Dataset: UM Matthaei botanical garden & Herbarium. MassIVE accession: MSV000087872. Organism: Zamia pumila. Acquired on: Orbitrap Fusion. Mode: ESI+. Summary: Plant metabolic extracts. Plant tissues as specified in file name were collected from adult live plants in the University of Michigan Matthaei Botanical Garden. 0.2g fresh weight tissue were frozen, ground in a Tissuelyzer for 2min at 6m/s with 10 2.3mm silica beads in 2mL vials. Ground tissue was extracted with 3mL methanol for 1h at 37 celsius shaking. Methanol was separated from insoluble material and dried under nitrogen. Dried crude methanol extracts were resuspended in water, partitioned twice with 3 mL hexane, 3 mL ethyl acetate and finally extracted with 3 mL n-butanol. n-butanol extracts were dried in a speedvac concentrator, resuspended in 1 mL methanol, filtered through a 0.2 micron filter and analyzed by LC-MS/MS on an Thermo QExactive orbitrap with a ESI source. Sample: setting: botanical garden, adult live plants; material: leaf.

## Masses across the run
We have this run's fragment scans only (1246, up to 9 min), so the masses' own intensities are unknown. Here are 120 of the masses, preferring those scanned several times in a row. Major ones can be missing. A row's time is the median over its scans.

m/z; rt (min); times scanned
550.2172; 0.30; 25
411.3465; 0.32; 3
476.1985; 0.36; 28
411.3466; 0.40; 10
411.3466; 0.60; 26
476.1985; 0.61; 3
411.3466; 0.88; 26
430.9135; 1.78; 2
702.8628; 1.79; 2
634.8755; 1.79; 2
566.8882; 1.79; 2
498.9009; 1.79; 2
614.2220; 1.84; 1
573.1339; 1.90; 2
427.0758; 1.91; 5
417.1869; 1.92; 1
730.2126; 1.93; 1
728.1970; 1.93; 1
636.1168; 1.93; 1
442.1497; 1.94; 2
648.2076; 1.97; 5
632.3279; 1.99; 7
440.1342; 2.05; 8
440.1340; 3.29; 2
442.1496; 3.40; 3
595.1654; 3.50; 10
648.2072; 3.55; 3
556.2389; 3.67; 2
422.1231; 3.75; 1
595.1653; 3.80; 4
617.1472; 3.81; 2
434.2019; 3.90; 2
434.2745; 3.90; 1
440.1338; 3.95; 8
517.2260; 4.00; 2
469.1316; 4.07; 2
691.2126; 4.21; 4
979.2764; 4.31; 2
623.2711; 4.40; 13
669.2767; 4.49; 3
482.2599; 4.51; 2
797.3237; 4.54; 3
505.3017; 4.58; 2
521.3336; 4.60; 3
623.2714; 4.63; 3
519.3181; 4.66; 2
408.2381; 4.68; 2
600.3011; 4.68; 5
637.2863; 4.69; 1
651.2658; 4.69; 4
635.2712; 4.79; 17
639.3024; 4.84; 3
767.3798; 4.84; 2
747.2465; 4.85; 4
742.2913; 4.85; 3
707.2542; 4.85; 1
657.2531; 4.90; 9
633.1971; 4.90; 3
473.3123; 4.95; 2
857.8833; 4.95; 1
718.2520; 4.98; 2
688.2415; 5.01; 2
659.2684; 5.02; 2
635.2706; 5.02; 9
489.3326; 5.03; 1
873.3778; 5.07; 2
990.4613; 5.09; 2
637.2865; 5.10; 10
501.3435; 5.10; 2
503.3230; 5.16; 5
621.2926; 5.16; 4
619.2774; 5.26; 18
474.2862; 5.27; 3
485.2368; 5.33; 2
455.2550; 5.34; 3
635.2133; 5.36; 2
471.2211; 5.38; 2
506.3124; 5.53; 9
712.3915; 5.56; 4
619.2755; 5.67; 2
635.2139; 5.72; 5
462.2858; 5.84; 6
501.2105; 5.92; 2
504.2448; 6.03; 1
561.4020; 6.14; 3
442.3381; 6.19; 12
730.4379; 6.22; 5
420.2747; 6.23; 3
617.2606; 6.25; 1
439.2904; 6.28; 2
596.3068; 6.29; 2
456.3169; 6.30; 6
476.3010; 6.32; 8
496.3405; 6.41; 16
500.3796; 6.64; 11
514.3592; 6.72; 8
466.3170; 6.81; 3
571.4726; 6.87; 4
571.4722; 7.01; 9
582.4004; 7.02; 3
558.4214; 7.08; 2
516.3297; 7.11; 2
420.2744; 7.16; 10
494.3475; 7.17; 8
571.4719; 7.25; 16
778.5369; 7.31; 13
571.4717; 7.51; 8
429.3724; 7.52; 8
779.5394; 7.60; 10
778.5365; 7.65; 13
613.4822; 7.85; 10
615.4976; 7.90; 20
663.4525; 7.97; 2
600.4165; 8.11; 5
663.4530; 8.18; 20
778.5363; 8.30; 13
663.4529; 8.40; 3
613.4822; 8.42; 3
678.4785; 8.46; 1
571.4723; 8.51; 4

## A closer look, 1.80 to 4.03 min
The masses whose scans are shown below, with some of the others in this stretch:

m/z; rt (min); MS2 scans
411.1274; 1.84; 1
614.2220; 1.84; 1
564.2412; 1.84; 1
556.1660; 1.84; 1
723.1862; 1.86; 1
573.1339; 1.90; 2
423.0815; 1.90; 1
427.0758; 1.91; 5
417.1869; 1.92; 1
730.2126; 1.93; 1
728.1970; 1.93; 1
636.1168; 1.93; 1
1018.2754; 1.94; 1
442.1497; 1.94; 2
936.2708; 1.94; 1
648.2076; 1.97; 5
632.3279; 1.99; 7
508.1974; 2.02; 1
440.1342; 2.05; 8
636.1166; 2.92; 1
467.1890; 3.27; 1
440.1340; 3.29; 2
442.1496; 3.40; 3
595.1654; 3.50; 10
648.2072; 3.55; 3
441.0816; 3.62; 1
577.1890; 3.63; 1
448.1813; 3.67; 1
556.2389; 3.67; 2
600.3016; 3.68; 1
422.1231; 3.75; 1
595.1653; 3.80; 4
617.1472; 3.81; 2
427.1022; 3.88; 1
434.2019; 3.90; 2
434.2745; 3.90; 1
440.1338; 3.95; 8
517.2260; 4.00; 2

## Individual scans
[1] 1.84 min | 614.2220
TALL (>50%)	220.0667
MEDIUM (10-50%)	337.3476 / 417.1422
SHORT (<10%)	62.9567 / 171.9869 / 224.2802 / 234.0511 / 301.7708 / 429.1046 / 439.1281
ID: Tentative composition C29H37NNaO12+. This ion alone may not settle the call. Some main peaks are unassigned, so the spectrum may be mixed.

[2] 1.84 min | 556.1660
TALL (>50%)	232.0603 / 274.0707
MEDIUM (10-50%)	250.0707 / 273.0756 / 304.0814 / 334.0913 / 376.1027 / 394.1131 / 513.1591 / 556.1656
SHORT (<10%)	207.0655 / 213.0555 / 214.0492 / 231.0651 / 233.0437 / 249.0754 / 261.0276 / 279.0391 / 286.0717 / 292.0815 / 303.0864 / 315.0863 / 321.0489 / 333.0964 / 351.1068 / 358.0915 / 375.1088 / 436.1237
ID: Fragment formulas: 274.0707 C14H12NO5+, 232.0603 C12H10NO4+. Tentative composition C24H30NO14+. Confidence 0.87.

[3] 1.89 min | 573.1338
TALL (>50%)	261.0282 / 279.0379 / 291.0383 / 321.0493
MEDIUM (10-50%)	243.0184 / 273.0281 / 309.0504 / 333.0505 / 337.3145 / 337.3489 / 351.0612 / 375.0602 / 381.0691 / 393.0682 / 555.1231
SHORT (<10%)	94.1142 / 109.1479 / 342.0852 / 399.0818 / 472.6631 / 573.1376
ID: Tentative formulas, best first: C26H25N2O13+ 0.16. Losses from the precursor: H2O to 555.1231.

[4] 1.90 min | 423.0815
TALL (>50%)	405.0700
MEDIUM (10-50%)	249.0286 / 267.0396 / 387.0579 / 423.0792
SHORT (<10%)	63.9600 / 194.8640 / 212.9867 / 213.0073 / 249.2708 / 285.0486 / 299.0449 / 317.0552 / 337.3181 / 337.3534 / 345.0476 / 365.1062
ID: Tentative formulas, best first: C19H14F3N2O6+ 0.16. Losses from the precursor: H2O to 405.0700.

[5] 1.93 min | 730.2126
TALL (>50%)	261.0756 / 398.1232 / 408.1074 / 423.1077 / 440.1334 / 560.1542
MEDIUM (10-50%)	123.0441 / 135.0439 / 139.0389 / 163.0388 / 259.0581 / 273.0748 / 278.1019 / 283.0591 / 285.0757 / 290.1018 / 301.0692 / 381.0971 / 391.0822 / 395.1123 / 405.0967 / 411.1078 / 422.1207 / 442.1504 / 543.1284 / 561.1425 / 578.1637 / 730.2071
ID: Assigned ions: 440.1334 C23H22NO8+, 398.1232 C21H20NO7+. Tentative composition C38H36NO14+. Confidence 0.70.

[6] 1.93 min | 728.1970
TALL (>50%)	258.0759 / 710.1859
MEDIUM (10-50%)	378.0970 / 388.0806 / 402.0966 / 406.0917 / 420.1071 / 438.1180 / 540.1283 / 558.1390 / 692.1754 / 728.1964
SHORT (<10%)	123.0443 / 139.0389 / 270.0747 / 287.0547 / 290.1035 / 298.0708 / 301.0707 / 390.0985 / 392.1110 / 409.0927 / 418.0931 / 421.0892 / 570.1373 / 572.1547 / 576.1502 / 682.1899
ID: Tentative formulas, best first: C38H34NO14+ 0.88. The first would be C38H33NO14 as [M+H]+. Assuming C38H34NO14+: peaks explained: 710.1859 C38H32NO13+, 258.0759 C14H12NO4+. Losses from the precursor: H2O to 710.1859, 2 H2O to 692.1754.

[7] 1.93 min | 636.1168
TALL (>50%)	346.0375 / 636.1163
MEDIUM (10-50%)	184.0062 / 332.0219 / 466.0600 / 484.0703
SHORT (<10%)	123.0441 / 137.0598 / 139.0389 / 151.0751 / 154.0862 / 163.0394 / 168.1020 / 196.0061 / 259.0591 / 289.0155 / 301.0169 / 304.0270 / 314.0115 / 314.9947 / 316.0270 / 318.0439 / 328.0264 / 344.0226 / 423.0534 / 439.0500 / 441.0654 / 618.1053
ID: Tentative formulas, best first: C31H26NO12S+ 0.09.

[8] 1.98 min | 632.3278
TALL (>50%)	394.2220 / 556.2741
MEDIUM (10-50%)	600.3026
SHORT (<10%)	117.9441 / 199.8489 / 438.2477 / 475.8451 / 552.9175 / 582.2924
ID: Tentative formulas, best first: C30H50NO13+ 0.71. The first would be C30H46O13 as [M+NH4]+. Assuming C30H50NO13+: assigned product ions: 556.2741 C27H42NO11+, 394.2220 C21H32NO6+. Losses from the precursor: CH4O to 600.3026.

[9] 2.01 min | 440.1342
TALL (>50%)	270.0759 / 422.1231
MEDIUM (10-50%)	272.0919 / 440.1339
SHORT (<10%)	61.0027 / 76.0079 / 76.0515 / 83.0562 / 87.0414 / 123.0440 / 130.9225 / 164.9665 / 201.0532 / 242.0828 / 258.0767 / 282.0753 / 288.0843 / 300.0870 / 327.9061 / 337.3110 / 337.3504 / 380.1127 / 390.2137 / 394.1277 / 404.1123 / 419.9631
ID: Peaks explained: 422.1231 C23H20NO7+, 394.1277 C22H20NO6+, 272.0919 C15H14NO4+, 270.0759 C15H12NO4+, 123.0440 C7H7O2+. C23H22NO8+; most likely C23H21NO8 as [M+H]+. No structure assigned. Confidence 0.72.

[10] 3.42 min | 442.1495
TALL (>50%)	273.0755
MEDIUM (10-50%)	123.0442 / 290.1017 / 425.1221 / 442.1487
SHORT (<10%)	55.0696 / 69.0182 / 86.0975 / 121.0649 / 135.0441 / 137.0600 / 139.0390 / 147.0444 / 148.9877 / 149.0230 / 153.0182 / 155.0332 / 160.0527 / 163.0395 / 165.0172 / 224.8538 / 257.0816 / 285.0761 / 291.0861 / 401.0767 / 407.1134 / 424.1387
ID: The ion is C23H24NO8+. Confidence 0.99.

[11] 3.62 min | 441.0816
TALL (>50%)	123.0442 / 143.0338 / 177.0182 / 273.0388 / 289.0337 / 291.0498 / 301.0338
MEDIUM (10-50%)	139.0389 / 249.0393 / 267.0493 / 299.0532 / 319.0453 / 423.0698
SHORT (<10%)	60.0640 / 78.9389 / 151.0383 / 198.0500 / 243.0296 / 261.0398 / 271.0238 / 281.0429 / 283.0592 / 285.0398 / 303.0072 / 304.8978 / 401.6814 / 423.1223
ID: Assigned product ions: 301.0338 C15H9O7+, 289.0337 C14H9O7+, 273.0388 C14H9O6+, 177.0182 C9H5O4+, 143.0338 C6H7O4+, 123.0442 C7H7O2+. The ion is C22H17O10+. Confidence 1.00.

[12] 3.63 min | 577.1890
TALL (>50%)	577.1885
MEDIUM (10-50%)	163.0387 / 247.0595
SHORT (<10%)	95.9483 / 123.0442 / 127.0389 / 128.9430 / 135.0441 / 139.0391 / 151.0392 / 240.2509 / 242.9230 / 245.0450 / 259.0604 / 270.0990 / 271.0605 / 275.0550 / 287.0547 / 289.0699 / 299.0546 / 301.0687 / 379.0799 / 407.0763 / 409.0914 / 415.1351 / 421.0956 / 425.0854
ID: Assigned product ions: 247.0595 C13H11O5+, 163.0387 C9H7O3+. C26H34NaO13+; most likely C26H34O13 as [M+Na]+. No structure assigned. Confidence 0.92.

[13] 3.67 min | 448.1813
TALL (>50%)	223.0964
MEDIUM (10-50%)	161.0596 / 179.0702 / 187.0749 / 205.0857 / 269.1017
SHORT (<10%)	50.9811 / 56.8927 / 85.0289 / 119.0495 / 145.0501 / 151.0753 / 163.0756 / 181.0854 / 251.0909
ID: Fragment formulas: 269.1017 C13H17O6+, 223.0964 C12H15O4+, 205.0857 C12H13O3+, 187.0749 C12H11O2+, 179.0702 C10H11O3+, 161.0596 C10H9O2+. C19H30NO11+; most likely C19H26O11 as [M+NH4]+. No structure assigned. Confidence 0.97.

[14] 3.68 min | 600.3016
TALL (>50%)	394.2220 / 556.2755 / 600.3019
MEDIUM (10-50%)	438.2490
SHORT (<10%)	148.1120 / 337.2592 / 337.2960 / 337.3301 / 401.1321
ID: Tentative formulas, best first: C29H46NO12+ 0.70. Assuming C29H46NO12+: peaks explained: 556.2755 C27H42NO11+, 438.2490 C23H36NO7+, 394.2220 C21H32NO6+, 337.2592 C17H37O6+. Losses from the precursor: C6H10O5 to 438.2490.

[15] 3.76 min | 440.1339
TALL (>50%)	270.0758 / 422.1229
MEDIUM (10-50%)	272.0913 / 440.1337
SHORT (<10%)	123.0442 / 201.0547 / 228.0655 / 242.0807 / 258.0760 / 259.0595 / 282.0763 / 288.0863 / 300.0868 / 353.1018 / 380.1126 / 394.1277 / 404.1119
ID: Peaks explained: 422.1229 C23H20NO7+, 394.1277 C22H20NO6+, 272.0913 C15H14NO4+, 270.0758 C15H12NO4+. C23H22NO8+; most likely C23H21NO8 as [M+H]+. No structure assigned. Confidence 0.72.

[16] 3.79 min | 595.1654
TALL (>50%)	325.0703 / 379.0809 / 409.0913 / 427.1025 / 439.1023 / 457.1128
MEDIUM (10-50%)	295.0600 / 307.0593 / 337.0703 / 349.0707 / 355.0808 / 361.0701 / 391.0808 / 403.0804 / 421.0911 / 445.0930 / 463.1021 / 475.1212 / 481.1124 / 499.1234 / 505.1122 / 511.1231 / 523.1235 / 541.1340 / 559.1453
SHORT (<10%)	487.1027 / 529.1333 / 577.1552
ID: Neutral formula C27H30O15 ([M+H]+); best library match Vicenin 2, SMILES O=c1cc(-c2ccc(O)cc2)oc2c(C3OC(CO)C(O)C(O)C3O)c(O)c(C3OC(CO)C(O)C(O)C3O)c(O)c12.

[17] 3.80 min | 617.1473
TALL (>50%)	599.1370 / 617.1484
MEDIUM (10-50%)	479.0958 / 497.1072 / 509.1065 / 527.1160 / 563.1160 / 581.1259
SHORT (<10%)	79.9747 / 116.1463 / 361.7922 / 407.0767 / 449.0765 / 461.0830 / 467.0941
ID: Comes out with scan 16, and the two masses fit one molecule, C27H30O15, as [M+H]+ there and [M+Na]+ here. Peaks explained: 599.1370 C27H28NaO14+, 527.1160 C24H24NaO12+, 467.0941 C22H20NaO10+. Likely Vicenin 2, O=c1cc(-c2ccc(O)cc2)oc2c(C3OC(CO)C(O)C(O)C3O)c(O)c(C3OC(CO)C(O)C(O)C3O)c(O)c12 (C27H30O15, [M+Na]+). Confidence 0.83. Class: Flavonoids.
Chance of each structure for C27H30O15 [M+Na]+: Vicenin 2, O=c1cc(-c2ccc(O)cc2)oc2c(C3OC(CO)C(O)C(O)C3O)c(O)c(C3OC(CO)C(O)C(O)C3O)c(O)c12: 0.83; O=c1c(-c2ccc(O)cc2)coc2c(C3OC(CO)C(O)C(O)C3O)c(O)c(C3OC(CO)C(O)C(O)C3O)c(O)c12: 0.04; something else: 0.13

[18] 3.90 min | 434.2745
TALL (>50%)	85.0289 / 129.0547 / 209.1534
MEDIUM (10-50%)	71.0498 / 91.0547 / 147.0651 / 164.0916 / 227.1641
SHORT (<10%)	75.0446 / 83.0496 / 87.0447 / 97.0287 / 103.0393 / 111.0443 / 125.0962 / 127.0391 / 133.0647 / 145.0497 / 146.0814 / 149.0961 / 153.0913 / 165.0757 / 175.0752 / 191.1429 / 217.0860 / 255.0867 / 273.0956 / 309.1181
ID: C21H40NO8+; most likely C21H36O8 as [M+NH4]+. No structure assigned. A better scan would help confirm this. Confidence 0.83.

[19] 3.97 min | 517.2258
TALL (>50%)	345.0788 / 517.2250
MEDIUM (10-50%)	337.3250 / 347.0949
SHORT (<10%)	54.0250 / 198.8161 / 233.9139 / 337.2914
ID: Fragments: 347.0949 C12H20NaO10+, 345.0788 C12H18NaO10+. Tentative composition C22H38NaO12+. Confidence 0.81.

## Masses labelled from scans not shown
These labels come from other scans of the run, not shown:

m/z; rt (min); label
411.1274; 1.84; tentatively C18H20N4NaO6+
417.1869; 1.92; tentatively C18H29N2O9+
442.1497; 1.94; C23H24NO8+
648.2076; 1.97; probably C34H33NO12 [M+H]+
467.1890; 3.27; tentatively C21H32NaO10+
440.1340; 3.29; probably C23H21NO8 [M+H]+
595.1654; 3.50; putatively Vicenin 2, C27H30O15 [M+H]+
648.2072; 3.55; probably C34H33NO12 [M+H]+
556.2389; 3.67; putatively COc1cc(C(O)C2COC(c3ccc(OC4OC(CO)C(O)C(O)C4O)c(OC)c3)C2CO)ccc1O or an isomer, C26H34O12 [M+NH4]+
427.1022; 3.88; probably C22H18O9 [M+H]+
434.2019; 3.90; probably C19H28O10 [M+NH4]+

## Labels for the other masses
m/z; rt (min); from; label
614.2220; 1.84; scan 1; tentatively C29H37NNaO12+ (the spectrum may be mixed)
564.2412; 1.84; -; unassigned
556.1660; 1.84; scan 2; tentatively C24H30NO14+
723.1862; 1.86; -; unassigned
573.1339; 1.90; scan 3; unassigned
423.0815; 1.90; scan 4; unassigned
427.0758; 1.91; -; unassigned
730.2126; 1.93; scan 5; tentatively C38H36NO14+
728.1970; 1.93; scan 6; unassigned
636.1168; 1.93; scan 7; unassigned
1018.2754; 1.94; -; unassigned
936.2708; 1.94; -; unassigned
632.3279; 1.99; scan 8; unassigned
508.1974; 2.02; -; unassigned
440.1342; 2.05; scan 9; probably C23H21NO8 [M+H]+
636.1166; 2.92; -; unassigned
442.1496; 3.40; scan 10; C23H24NO8+
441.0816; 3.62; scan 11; C22H17O10+
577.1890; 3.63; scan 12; probably C26H34O13 [M+Na]+
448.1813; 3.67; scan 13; probably C19H26O11 [M+NH4]+
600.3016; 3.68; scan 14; unassigned
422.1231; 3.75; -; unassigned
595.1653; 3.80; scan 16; putatively Vicenin 2, C27H30O15 [M+H]+
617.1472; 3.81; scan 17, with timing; probably [M+Na]+ of the molecule that gives 595.1653 (putatively Vicenin 2)
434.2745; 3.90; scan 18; probably C21H36O8 [M+NH4]+
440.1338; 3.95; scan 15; probably C23H21NO8 [M+H]+
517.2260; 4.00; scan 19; tentatively C22H38NaO12+

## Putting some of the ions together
- At 3.80 min, 2 masses probably come from one molecule, putatively Vicenin 2 (C27H30O15): 595.1653 [M+H]+ and 617.1472 [M+Na]+.